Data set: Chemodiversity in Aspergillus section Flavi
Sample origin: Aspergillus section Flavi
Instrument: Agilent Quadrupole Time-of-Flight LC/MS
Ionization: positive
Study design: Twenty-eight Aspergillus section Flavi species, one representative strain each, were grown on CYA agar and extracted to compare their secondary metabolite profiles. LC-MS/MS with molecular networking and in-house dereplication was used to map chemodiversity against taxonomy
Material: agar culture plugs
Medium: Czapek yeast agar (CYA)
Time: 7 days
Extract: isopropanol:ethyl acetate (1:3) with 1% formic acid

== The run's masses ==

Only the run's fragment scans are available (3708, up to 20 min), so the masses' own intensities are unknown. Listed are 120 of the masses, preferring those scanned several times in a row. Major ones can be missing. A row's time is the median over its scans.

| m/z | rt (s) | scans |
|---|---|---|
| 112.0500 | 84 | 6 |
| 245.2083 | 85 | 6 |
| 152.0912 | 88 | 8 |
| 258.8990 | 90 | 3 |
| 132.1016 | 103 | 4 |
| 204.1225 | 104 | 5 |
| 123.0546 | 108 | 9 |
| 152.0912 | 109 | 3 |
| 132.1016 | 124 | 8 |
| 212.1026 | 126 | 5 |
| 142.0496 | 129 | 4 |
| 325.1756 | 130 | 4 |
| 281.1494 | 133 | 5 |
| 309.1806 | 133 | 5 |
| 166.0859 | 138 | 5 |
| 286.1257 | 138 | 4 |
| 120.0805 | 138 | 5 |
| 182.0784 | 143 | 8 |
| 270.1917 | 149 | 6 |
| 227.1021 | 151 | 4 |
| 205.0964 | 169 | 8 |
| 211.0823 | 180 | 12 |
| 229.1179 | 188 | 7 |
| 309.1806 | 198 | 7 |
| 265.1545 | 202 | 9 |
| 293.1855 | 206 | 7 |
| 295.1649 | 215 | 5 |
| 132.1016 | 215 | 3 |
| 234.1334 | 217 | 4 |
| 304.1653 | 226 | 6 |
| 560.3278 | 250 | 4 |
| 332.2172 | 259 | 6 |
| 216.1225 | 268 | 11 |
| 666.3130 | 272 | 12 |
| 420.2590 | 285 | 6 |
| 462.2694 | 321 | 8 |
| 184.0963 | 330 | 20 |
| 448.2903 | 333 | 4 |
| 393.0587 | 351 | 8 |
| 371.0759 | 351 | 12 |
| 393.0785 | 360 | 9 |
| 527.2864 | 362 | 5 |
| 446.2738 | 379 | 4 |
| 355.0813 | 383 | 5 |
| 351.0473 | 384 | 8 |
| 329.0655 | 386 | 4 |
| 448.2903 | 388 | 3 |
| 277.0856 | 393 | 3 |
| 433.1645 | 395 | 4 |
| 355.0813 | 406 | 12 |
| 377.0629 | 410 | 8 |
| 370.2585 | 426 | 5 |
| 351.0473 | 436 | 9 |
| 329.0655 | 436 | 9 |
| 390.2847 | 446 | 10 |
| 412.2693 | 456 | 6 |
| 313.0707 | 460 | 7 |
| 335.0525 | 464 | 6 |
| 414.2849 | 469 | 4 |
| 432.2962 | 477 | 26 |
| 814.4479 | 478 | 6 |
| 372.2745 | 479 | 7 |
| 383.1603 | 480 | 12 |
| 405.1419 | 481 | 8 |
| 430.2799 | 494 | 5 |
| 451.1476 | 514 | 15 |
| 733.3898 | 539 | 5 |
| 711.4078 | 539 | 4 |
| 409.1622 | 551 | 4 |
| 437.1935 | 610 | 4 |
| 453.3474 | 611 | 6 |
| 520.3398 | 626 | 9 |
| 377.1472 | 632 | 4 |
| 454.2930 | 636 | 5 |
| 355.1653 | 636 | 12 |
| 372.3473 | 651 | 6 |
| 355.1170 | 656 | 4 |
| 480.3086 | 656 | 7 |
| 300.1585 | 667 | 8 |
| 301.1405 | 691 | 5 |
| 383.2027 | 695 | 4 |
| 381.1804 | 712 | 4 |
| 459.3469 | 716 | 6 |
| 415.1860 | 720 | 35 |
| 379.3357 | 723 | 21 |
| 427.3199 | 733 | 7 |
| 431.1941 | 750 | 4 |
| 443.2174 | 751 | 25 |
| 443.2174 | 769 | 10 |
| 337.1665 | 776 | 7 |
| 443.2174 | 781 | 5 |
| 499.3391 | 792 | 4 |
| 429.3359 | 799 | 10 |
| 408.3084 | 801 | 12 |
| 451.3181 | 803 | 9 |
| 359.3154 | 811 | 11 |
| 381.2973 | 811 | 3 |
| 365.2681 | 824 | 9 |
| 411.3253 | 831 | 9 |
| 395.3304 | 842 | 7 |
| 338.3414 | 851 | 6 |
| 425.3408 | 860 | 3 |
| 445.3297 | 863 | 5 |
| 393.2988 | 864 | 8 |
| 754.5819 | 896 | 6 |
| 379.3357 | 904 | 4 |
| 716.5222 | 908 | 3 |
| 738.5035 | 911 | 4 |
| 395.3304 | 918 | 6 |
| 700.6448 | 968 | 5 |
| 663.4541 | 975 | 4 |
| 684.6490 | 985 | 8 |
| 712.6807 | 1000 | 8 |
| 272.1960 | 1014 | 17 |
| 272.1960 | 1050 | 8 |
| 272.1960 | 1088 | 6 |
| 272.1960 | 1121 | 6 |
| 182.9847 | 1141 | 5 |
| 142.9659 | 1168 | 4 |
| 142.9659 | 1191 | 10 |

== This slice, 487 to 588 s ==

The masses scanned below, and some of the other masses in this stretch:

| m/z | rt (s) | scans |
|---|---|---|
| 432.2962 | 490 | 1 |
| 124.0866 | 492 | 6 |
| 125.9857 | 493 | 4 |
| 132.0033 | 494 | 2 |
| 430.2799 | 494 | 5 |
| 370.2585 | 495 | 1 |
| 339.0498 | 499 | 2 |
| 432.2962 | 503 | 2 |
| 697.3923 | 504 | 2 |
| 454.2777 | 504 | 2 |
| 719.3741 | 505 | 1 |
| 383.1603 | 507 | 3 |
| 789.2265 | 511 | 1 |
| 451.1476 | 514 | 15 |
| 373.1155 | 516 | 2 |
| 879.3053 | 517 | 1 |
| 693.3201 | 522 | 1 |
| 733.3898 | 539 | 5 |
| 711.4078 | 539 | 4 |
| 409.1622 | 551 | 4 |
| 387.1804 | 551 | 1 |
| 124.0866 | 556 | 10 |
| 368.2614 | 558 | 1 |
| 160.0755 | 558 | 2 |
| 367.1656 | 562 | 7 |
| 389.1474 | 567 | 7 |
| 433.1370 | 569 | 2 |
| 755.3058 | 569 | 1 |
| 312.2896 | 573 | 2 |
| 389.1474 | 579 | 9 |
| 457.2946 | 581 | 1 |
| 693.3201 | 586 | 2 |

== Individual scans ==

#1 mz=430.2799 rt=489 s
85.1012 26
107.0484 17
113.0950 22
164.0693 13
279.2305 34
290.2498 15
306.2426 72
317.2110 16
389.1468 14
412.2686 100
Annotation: C22H40NO7+; most likely C22H39NO7 as [M+H]+. No structure assigned.
Chance of each structure for C22H39NO7 [M+H]+:
- 0.09 CCCCCCC(=O)CCCCCCC=CC(OC(C)=O)C(O)C(O)C(N)C(=O)O (in silico)
- 0.03 CCCCCCC(=O)CCCCCCC=CC(O)C(OC(C)=O)C(O)C(N)C(=O)O (in silico)
- 0.88 something else
Annotated peaks:
- 412.2686 = C22H38NO6+
- 317.2110 = C20H29O3+
- 306.2426 = C19H32NO2+
- 279.2305 = C18H31O2+
- 164.0693 = C9H10NO2+
- 113.0950 = C7H13O+
- 107.0484 = C7H7O+
- 85.1012 = C6H13+

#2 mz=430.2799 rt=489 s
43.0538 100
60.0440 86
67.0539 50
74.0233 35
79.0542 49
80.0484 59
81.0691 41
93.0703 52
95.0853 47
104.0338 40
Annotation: C22H40NO7+; most likely C22H39NO7 as [M+H]+. No structure assigned.
Annotated peaks:
- 104.0338 = C3H6NO3+
- 95.0853 = C7H11+
- 93.0703 = C7H9+
- 81.0691 = C6H9+
- 80.0484 = C5H6N+
- 79.0542 = C6H7+
- 74.0233 = C2H4NO2+
- 67.0539 = C5H7+
- 60.0440 = C2H6NO+
- 43.0538 = C3H7+

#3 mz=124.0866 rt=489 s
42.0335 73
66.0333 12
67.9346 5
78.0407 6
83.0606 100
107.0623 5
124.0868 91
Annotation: The ion is C6H10N3+.
Annotated peaks:
- 124.0868 = C6H10N3+ (precursor)
- 83.0606 = C4H7N2+
- 66.0333 = C4H4N+
- 42.0335 = C2H4N+

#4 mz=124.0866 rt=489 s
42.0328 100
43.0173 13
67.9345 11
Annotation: Best ion formula, uncertain: C6H10N3+.
Chance of each structure for C6H9N3 [M+H]+:
- 0.34 benzene-1,3,5-triamine, Nc1cc(N)cc(N)c1
- 0.66 something else
Annotated peaks:
- 42.0328 = C2H4N+

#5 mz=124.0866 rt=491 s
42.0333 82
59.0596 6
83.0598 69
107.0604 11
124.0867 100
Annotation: The ion is C6H10N3+.
Annotated peaks:
- 124.0867 = C6H10N3+ (precursor)
- 107.0604 = C6H7N2+
- 83.0598 = C4H7N2+
- 59.0596 = C2H7N2+
- 42.0333 = C2H4N+

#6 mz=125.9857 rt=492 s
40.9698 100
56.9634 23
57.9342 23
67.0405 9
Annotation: Likely inorganic or metal-containing ion.

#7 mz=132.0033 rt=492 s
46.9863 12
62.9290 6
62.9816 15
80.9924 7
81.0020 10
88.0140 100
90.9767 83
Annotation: Likely inorganic or metal-containing ion. This scan alone may not settle the call.

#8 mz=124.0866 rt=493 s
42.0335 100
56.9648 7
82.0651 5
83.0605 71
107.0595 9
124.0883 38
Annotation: The ion is C6H10N3+.
Annotated peaks:
- 107.0595 = C6H7N2+
- 83.0605 = C4H7N2+
- 82.0651 = C5H8N+
- 42.0335 = C2H4N+

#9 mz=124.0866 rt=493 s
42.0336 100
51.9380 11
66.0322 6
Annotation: [M+H]+ of C6H9N3, probably 3,3'-Iminobispropanenitrile, N#CCCNCCC#N.
Chance of each structure for C6H9N3 [M+H]+:
- 0.72 3,3'-Iminobispropanenitrile, N#CCCNCCC#N
- 0.10 2-amino-4,6-dimethylpyrimidine, Cc1cc(C)nc(N)n1
- 0.05 2,5-dimethylpyrimidin-4-amine, Cc1ncc(C)c(N)n1
- 0.13 something else
Annotated peaks:
- 42.0336 = C2H4N+

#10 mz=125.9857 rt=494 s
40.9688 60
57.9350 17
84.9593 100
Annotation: Likely inorganic or metal-containing ion. This scan alone may not settle the call.

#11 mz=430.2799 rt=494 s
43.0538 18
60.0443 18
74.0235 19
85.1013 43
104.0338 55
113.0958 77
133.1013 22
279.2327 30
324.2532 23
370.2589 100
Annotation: C22H40NO7+; most likely C22H39NO7 as [M+H]+. No structure assigned.
Chance of each structure for C22H39NO7 [M+H]+:
- 0.11 CCCCCCC(=O)CCCCCCC=CC(OC(C)=O)C(O)C(O)C(N)C(=O)O (in silico)
- 0.04 CCCCCCC(=O)CCCCCCC=CC(O)C(OC(C)=O)C(O)C(N)C(=O)O (in silico)
- 0.85 something else
Annotated peaks:
- 370.2589 = C20H36NO5+
- 324.2532 = C19H34NO3+
- 279.2327 = C18H31O2+
- 133.1013 = C10H13+
- 113.0958 = C7H13O+
- 104.0338 = C3H6NO3+
- 85.1013 = C6H13+
- 74.0235 = C2H4NO2+
- 60.0443 = C2H6NO+
- 43.0538 = C3H7+

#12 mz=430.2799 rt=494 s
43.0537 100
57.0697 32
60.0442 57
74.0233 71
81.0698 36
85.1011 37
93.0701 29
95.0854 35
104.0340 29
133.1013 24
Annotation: C22H40NO7+; most likely C22H39NO7 as [M+H]+. No structure assigned.
Annotated peaks:
- 133.1013 = C10H13+
- 104.0340 = C3H6NO3+
- 95.0854 = C7H11+
- 93.0701 = C7H9+
- 85.1011 = C6H13+
- 81.0698 = C6H9+
- 74.0233 = C2H4NO2+
- 60.0442 = C2H6NO+
- 57.0697 = C4H9+
- 43.0537 = C3H7+

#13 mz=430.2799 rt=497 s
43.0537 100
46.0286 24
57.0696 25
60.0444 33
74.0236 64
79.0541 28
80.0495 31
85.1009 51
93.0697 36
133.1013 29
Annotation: C22H40NO7+; most likely C22H39NO7 as [M+H]+. No structure assigned.
Annotated peaks:
- 133.1013 = C10H13+
- 93.0697 = C7H9+
- 85.1009 = C6H13+
- 80.0495 = C5H6N+
- 79.0541 = C6H7+
- 74.0236 = C2H4NO2+
- 60.0444 = C2H6NO+
- 57.0696 = C4H9+
- 46.0286 = CH4NO+
- 43.0537 = C3H7+

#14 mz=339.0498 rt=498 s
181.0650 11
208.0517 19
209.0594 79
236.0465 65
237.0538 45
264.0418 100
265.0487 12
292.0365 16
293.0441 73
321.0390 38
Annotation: C18H11O7+; most likely C18H10O7 as [M+H]+. No structure assigned.
Annotated peaks:
- 293.0441 = C17H9O5+
- 265.0487 = C16H9O4+
- 237.0538 = C15H9O3+
- 236.0465 = C15H8O3+•
- 209.0594 = C14H9O2+
- 208.0517 = C14H8O2+•

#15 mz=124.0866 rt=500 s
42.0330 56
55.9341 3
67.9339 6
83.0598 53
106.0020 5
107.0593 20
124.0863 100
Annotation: The ion is C6H10N3+.
Annotated peaks:
- 124.0863 = C6H10N3+ (precursor)
- 107.0593 = C6H7N2+
- 83.0598 = C4H7N2+
- 42.0330 = C2H4N+

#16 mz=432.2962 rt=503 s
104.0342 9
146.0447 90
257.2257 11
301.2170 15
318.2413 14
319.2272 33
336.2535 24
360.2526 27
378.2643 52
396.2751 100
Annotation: C22H42NO7+; most likely C22H41NO7 as [M+H]+. No structure assigned.
Chance of each structure for C22H41NO7 [M+H]+:
- 0.09 Sphingofungin D, CCCCCCC(O)CCCCCCC=CC(O)C(O)C(O)C(NC(C)=O)C(=O)O
- 0.09 4-acetyloxy-2-amino-3,5,14-trihydroxyicos-6-enoic acid, CCCCCCC(O)CCCCCCC=CC(O)C(OC(C)=O)C(O)C(N)C(=O)O
- 0.82 something else
Annotated peaks:
- 396.2751 = C22H38NO5+
- 378.2643 = C22H36NO4+
- 360.2526 = C22H34NO3+
- 336.2535 = C20H34NO3+
- 319.2272 = C20H31O3+
- 318.2413 = C20H32NO2+
- 301.2170 = C20H29O2+
- 257.2257 = C19H29+
- 146.0447 = C5H8NO4+
- 104.0342 = C3H6NO3+

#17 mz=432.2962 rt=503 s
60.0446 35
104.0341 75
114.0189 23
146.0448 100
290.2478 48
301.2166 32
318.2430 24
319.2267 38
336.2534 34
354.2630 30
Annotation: C22H42NO7+; most likely C22H41NO7 as [M+H]+. No structure assigned. Class: Fatty Acyls.
Annotated peaks:
- 354.2630 = C20H36NO4+
- 336.2534 = C20H34NO3+
- 319.2267 = C20H31O3+
- 318.2430 = C20H32NO2+
- 301.2166 = C20H29O2+
- 290.2478 = C19H32NO+
- 146.0448 = C5H8NO4+
- 114.0189 = C4H4NO3+
- 104.0341 = C3H6NO3+
- 60.0446 = C2H6NO+

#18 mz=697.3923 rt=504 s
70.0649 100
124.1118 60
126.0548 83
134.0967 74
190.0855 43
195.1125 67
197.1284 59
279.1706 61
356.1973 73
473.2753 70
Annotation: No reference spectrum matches. No formula scored well. Small ions: 134.0967 C9H12N+, 124.1118 C8H14N+, 70.0649 C4H8N+.

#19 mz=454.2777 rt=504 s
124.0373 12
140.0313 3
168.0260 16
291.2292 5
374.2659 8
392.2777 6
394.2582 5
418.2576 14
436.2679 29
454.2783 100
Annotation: Elutes with scan 16, and together they fit one molecule, C22H41NO7, as [M+H]+ there and [M+Na]+ here. [M+Na]+ of 4-acetyloxy-2-amino-3,5,14-trihydroxyicos-6-enoic acid (C22H41NO7); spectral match. CCCCCCC(O)CCCCCCC=CC(O)C(OC(C)=O)C(O)C(N)C(=O)O Chain, branch and double-bond positions are not determined. Belongs to Lipids and lipid-like molecules > Fatty Acyls.
Annotated peaks:
- 454.2783 = C22H41NNaO7+ (precursor)
- 436.2679 = C22H39NNaO6+
- 394.2582 = C22H36NO5+
- 392.2777 = C21H39NNaO4+
- 374.2659 = C21H37NNaO3+
- 291.2292 = C17H32NaO2+
- 168.0260 = C5H7NNaO4+
- 140.0313 = C4H7NNaO3+
- 124.0373 = C4H7NNaO2+

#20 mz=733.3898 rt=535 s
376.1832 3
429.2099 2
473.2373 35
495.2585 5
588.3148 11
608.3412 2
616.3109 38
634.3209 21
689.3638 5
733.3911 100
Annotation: Likely Aspergillicin C, CCC(C)C1NC(=O)C(NC(C)=O)C(C)OC(=O)C(C(C)C)NC(=O)C(Cc2ccccc2)N(C)C(=O)C2CCCN2C(=O)C2CCCN2C1=O or a close isomer (C37H54N6O8, [M+Na]+). Class: Peptidomimetics.

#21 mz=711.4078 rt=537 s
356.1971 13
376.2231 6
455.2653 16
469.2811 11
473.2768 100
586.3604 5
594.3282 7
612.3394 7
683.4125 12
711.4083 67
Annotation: Comes out with scan 20, and the two masses fit one molecule, C37H54N6O8, as [M+Na]+ there and [M+H]+ here. Tentatively Aspergillicin C, CCC(C)C1NC(=O)C(NC(C)=O)C(C)OC(=O)C(C(C)C)NC(=O)C(Cc2ccccc2)N(C)C(=O)C2CCCN2C(=O)C2CCCN2C1=O or a related isomer (C37H54N6O8, [M+H]+). Class: Peptidomimetics.
Annotated peaks:
- 711.4083 = C37H55N6O8+ (precursor)
- 683.4125 = C36H55N6O7+
- 612.3394 = C32H46N5O7+
- 594.3282 = C32H44N5O6+
- 376.2231 = C20H30N3O4+
- 356.1971 = C20H26N3O3+

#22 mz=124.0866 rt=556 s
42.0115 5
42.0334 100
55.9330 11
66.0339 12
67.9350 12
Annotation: C6H10N3+; most likely C6H9N3 as [M+H]+. No structure assigned.
Chance of each structure for C6H9N3 [M+H]+:
- 0.18 2,4,6-trimethyl-1,3,5-triazine, Cc1nc(C)nc(C)n1
- 0.05 2-amino-4,6-dimethylpyrimidine, Cc1cc(C)nc(N)n1
- 0.04 Cyanomethine, Cc1cc(N)nc(C)n1
- 0.73 something else
Annotated peaks:
- 66.0339 = C4H4N+
- 42.0334 = C2H4N+

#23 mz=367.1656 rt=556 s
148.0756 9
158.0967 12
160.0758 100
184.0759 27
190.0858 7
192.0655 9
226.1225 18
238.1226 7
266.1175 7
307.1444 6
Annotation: C21H23N2O4+; most likely C21H22N2O4 as [M+H]+. No structure assigned.
Chance of each structure for C21H22N2O4 [M+H]+:
- 0.42 Speradine a, CC(=O)C1=C(O)C2C3C4C(=O)N(C)c5cccc(c54)CC3C(C)(C)N2C1=O
- 0.58 something else
Annotated peaks:
- 307.1444 = C19H19N2O2+
- 266.1175 = C17H16NO2+
- 238.1226 = C16H16NO+
- 226.1225 = C15H16NO+
- 192.0655 = C10H10NO3+
- 190.0858 = C11H12NO2+
- 184.0759 = C12H10NO+
- 160.0758 = C10H10NO+
- 158.0967 = C11H12N+
- 148.0756 = C9H10NO+

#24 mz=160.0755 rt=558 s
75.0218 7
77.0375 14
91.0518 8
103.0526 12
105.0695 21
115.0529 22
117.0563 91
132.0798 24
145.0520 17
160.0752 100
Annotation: C10H10NO+; most likely C10H9NO as [M+H]+. No structure assigned. Class: Indoles and derivatives.
Annotated peaks:
- 160.0752 = C10H10NO+ (precursor)
- 145.0520 = C9H7NO+•
- 132.0798 = C9H10N+
- 117.0563 = C8H7N+•
- 105.0695 = C8H9+
- 77.0375 = C6H5+

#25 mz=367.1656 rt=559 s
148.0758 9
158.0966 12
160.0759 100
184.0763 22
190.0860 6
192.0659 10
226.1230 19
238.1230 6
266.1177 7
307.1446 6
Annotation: C21H23N2O4+; most likely C21H22N2O4 as [M+H]+. No structure assigned.
Chance of each structure for C21H22N2O4 [M+H]+:
- 0.42 Speradine a, CC(=O)C1=C(O)C2C3C4C(=O)N(C)c5cccc(c54)CC3C(C)(C)N2C1=O
- 0.58 something else
Annotated peaks:
- 307.1446 = C19H19N2O2+
- 266.1177 = C17H16NO2+
- 238.1230 = C16H16NO+
- 226.1230 = C15H16NO+
- 192.0659 = C10H10NO3+
- 190.0860 = C11H12NO2+
- 184.0763 = C12H10NO+
- 160.0759 = C10H10NO+
- 158.0966 = C11H12N+
- 148.0758 = C9H10NO+

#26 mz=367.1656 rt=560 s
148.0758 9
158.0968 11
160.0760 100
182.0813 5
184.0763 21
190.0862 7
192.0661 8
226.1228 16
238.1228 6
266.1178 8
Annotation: C21H23N2O4+; most likely C21H22N2O4 as [M+H]+. No structure assigned.
Chance of each structure for C21H22N2O4 [M+H]+:
- 0.42 Speradine a, CC(=O)C1=C(O)C2C3C4C(=O)N(C)c5cccc(c54)CC3C(C)(C)N2C1=O
- 0.58 something else
Annotated peaks:
- 266.1178 = C17H16NO2+
- 238.1228 = C16H16NO+
- 226.1228 = C15H16NO+
- 192.0661 = C10H10NO3+
- 190.0862 = C11H12NO2+
- 184.0763 = C12H10NO+
- 182.0813 = C9H12NO3+
- 160.0760 = C10H10NO+
- 158.0968 = C11H12N+
- 148.0758 = C9H10NO+

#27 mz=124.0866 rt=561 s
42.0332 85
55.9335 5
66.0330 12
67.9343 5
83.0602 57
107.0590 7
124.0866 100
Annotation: The ion is C6H10N3+.
Annotated peaks:
- 124.0866 = C6H10N3+ (precursor)
- 83.0602 = C4H7N2+
- 66.0330 = C4H4N+
- 42.0332 = C2H4N+

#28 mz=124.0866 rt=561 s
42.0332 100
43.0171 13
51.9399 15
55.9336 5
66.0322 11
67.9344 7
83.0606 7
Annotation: C6H10N3+; most likely C6H9N3 as [M+H]+. No structure assigned.
Chance of each structure for C6H9N3 [M+H]+:
- 0.18 2,4,6-trimethyl-1,3,5-triazine, Cc1nc(C)nc(C)n1
- 0.05 2-amino-4,6-dimethylpyrimidine, Cc1cc(C)nc(N)n1
- 0.04 Cyanomethine, Cc1cc(N)nc(C)n1
- 0.73 something else
Annotated peaks:
- 83.0606 = C4H7N2+
- 42.0332 = C2H4N+

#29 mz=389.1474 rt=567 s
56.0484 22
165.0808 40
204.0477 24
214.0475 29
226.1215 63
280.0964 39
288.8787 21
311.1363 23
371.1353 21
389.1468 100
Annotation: Best ion formula, uncertain: C21H22N2NaO4+. This scan alone may not settle the call.
Annotated peaks:
- 389.1468 = C21H22N2NaO4+ (precursor)
- 371.1353 = C21H20N2NaO3+
- 280.0964 = C17H14NO3+
- 226.1215 = C15H16NO+
- 214.0475 = C10H9NNaO3+
- 56.0484 = C3H6N+

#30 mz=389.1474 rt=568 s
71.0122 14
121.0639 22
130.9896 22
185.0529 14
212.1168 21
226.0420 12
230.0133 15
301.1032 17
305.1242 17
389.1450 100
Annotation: Best ion formula, uncertain: C21H22N2NaO4+. This scan alone may not settle the call.
Annotated peaks:
- 389.1450 = C21H22N2NaO4+ (precursor)
- 305.1242 = C17H18N2NaO2+
- 212.1168 = C13H17NaO+•
- 185.0529 = C5H10N2NaO4+
- 121.0639 = C8H9O+
- 71.0122 = C3H3O2+

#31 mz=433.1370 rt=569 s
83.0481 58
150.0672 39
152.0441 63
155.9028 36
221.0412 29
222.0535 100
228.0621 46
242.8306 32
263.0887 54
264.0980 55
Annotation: Best ion formula, uncertain: C22H22N2NaO6+. This scan alone may not settle the call.
Annotated peaks:
- 264.0980 = C15H15NNaO2+
- 263.0887 = C12H16NaO5+
- 228.0621 = C11H11NNaO3+
- 222.0535 = C14H8NO2+
- 221.0412 = C9H10NaO5+
- 150.0672 = C9H10O2+•
- 83.0481 = C5H7O+

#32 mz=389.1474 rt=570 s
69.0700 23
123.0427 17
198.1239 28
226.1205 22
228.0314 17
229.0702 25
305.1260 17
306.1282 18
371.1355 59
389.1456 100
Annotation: Best ion formula, uncertain: C21H22N2NaO4+. This scan alone may not settle the call.
Annotated peaks:
- 389.1456 = C21H22N2NaO4+ (precursor)
- 371.1355 = C21H20N2NaO3+
- 229.0702 = C11H12NNaO3+•
- 226.1205 = C13H17NNaO+
- 198.1239 = C12H17NNa+
- 69.0700 = C5H9+

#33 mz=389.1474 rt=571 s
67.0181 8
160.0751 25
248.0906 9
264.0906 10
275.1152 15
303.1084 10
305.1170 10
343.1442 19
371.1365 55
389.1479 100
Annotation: Best ion formula, uncertain: C21H22N2NaO4+. This scan alone may not settle the call.
Annotated peaks:
- 389.1479 = C21H22N2NaO4+ (precursor)
- 371.1365 = C21H20N2NaO3+
- 305.1170 = C20H17O3+
- 303.1084 = C17H16N2NaO2+
- 275.1152 = C16H16N2NaO+
- 248.0906 = C13H14NO4+
- 160.0751 = C10H10NO+
- 67.0181 = C4H3O+

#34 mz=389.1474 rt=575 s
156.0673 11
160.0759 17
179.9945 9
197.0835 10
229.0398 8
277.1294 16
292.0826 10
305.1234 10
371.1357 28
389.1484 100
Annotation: Best ion formula, uncertain: C21H22N2NaO4+. This scan alone may not settle the call.
Annotated peaks:
- 389.1484 = C21H22N2NaO4+ (precursor)
- 371.1357 = C21H20N2NaO3+
- 305.1234 = C17H18N2NaO2+
- 277.1294 = C16H18N2NaO+
- 197.0835 = C13H11NO+•
- 160.0759 = C10H10NO+
- 156.0673 = C10H8N2+•

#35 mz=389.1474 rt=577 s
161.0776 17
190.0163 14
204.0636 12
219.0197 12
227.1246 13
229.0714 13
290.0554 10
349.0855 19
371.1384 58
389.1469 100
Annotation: Best ion formula, uncertain: C21H22N2NaO4+. This scan alone may not settle the call.

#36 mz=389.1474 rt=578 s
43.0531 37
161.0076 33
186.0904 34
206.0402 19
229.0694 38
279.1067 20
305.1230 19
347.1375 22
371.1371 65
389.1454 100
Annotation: Best ion formula, uncertain: C21H22N2NaO4+. This scan alone may not settle the call.
Annotated peaks:
- 389.1454 = C21H22N2NaO4+ (precursor)
- 371.1371 = C21H20N2NaO3+
- 229.0694 = C11H12NNaO3+•
- 186.0904 = C12H12NO+
- 161.0076 = C6H4NNaO3+•

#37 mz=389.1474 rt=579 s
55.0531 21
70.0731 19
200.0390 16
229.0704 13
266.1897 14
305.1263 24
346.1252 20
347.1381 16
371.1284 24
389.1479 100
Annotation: Best ion formula, uncertain: C21H22N2NaO4+. This scan alone may not settle the call.

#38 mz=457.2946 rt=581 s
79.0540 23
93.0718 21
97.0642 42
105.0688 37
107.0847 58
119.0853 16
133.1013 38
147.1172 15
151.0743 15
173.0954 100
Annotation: Best ion formula, uncertain: C28H41O5+.
Annotated peaks:
- 173.0954 = C12H13O+
- 151.0743 = C9H11O2+
- 147.1172 = C11H15+
- 133.1013 = C10H13+
- 119.0853 = C9H11+
- 107.0847 = C8H11+
- 105.0688 = C8H9+
- 97.0642 = C6H9O+
- 79.0540 = C6H7+

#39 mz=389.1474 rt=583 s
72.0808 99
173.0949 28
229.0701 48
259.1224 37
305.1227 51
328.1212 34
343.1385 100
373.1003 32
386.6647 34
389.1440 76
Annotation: The ion is C21H22N2NaO4+. This ion alone may not settle the call.

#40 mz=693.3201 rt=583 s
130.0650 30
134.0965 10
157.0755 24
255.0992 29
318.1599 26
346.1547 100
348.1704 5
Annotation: Tentatively Ditryptophenaline, CN1C(=O)C2CC3(C45CC6C(=O)N(C)C(Cc7ccccc7)C(=O)N6C4Nc4ccccc45)c4ccccc4NC3N2C(=O)C1Cc1ccccc1 or a related isomer (C42H40N6O4, [M+H]+). Class: Indoles and derivatives.
Chance of each structure for C42H40N6O4 [M+H]+:
- 0.41 Ditryptophenaline, CN1C(=O)C2CC3(C45CC6C(=O)N(C)C(Cc7ccccc7)C(=O)N6C4Nc4ccccc45)c4ccccc4NC3N2C(=O)C1Cc1ccccc1
- 0.20 CN1C(=O)C(Cc2cn(C34CC5C(=O)N(C)C(Cc6ccccc6)C(=O)N5C3Nc3ccccc34)c3ccccc23)NC(=O)C1Cc1ccccc1
- 0.05 CN1C(=O)C(Cc2c[nH]c3cc(C45CC6C(=O)N(C)C(Cc7ccccc7)C(=O)N6C4Nc4ccccc45)ccc23)NC(=O)C1Cc1ccccc1
- 0.34 something else
Annotated peaks:
- 348.1704 = C21H22N3O2+
- 346.1547 = C21H20N3O2+
- 318.1599 = C20H20N3O+
- 255.0992 = C12H11N6O+
- 157.0755 = C10H9N2+
- 134.0965 = C9H12N+
- 130.0650 = C9H8N+

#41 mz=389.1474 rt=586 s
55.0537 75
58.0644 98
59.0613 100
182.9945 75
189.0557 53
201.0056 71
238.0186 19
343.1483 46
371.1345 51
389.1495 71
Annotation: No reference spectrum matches. No formula scored well. Small ions: 58.0644 C3H8N+, 55.0537 C4H7+.

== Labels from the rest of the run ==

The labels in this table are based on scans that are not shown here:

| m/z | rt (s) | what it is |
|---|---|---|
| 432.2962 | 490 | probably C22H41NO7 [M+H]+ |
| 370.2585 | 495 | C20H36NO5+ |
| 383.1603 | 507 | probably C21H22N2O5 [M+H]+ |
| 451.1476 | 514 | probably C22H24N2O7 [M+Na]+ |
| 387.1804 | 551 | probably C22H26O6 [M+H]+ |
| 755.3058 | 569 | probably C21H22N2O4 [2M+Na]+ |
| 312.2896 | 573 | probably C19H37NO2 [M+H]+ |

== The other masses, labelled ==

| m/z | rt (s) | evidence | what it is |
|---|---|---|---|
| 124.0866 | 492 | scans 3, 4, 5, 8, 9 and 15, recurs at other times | likely 3,3'-Iminobispropanenitrile, C6H9N3 [M+H]+ (perhaps background, or a peak's tail) |
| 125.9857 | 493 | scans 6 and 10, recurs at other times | probably an inorganic or metal-containing ion (perhaps background, or a peak's tail) |
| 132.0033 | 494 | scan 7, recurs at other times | probably an inorganic or metal-containing ion (perhaps background, or a peak's tail) |
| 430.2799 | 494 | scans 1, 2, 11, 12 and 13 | probably C22H39NO7 [M+H]+ |
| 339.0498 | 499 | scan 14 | probably C18H10O7 [M+H]+ |
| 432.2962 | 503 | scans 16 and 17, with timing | probably [M+H]+ of the molecule that gives 454.2777 (C22H41NO7) |
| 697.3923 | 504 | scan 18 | unknown |
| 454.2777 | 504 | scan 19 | putatively 4-acetyloxy-2-amino-3,5,14-trihydroxyicos-6-enoic acid or an isomer, C22H41NO7 [M+Na]+ |
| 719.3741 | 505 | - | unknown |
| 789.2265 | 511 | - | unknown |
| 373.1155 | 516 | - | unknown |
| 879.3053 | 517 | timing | probably [2M+Na]+ of the molecule that gives 451.1476 (C22H24N2O7) |
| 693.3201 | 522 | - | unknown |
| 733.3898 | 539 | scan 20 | likely Aspergillicin C or an isomer, C37H54N6O8 [M+Na]+ |
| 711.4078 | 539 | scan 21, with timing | probably [M+H]+ of the molecule that gives 733.3898 (likely Aspergillicin C or an isomer) |
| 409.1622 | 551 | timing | probably [M+Na]+ of the molecule that gives 387.1804 (C22H26O6) |
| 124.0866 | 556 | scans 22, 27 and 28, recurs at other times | probably C6H9N3 [M+H]+ (perhaps background, or a peak's tail) |
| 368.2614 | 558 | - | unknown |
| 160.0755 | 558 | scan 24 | probably C10H9NO [M+H]+ |
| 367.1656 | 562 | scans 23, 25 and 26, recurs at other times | probably C21H22N2O4 [M+H]+ (perhaps background, or a peak's tail) |
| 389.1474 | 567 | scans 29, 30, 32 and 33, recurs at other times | tentatively C21H22N2NaO4+ (perhaps background, or a peak's tail) |
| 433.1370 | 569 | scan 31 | tentatively C22H22N2NaO6+ |
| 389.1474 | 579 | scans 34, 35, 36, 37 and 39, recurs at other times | tentatively C21H22N2NaO4+ (perhaps background, or a peak's tail) |
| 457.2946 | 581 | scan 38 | tentatively C28H41O5+ |
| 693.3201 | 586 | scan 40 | tentatively Ditryptophenaline or an isomer, C42H40N6O4 [M+H]+ |

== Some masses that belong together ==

- At 504 s, 2 masses probably come from one molecule, putatively 4-acetyloxy-2-amino-3,5,14-trihydroxyicos-6-enoic acid or an isomer (C22H41NO7): 454.2777 [M+Na]+ and 432.2962 [M+H]+.
- At 514 s, 2 masses probably come from one molecule, C22H24N2O7: 451.1476 [M+Na]+ and 879.3053 [2M+Na]+.
- At 539 s, 2 masses probably come from one molecule, likely Aspergillicin C or an isomer (C37H54N6O8): 733.3898 [M+Na]+ and 711.4078 [M+H]+.
- At 551 s, 2 masses probably come from one molecule, C22H26O6: 387.1804 [M+H]+ and 409.1622 [M+Na]+.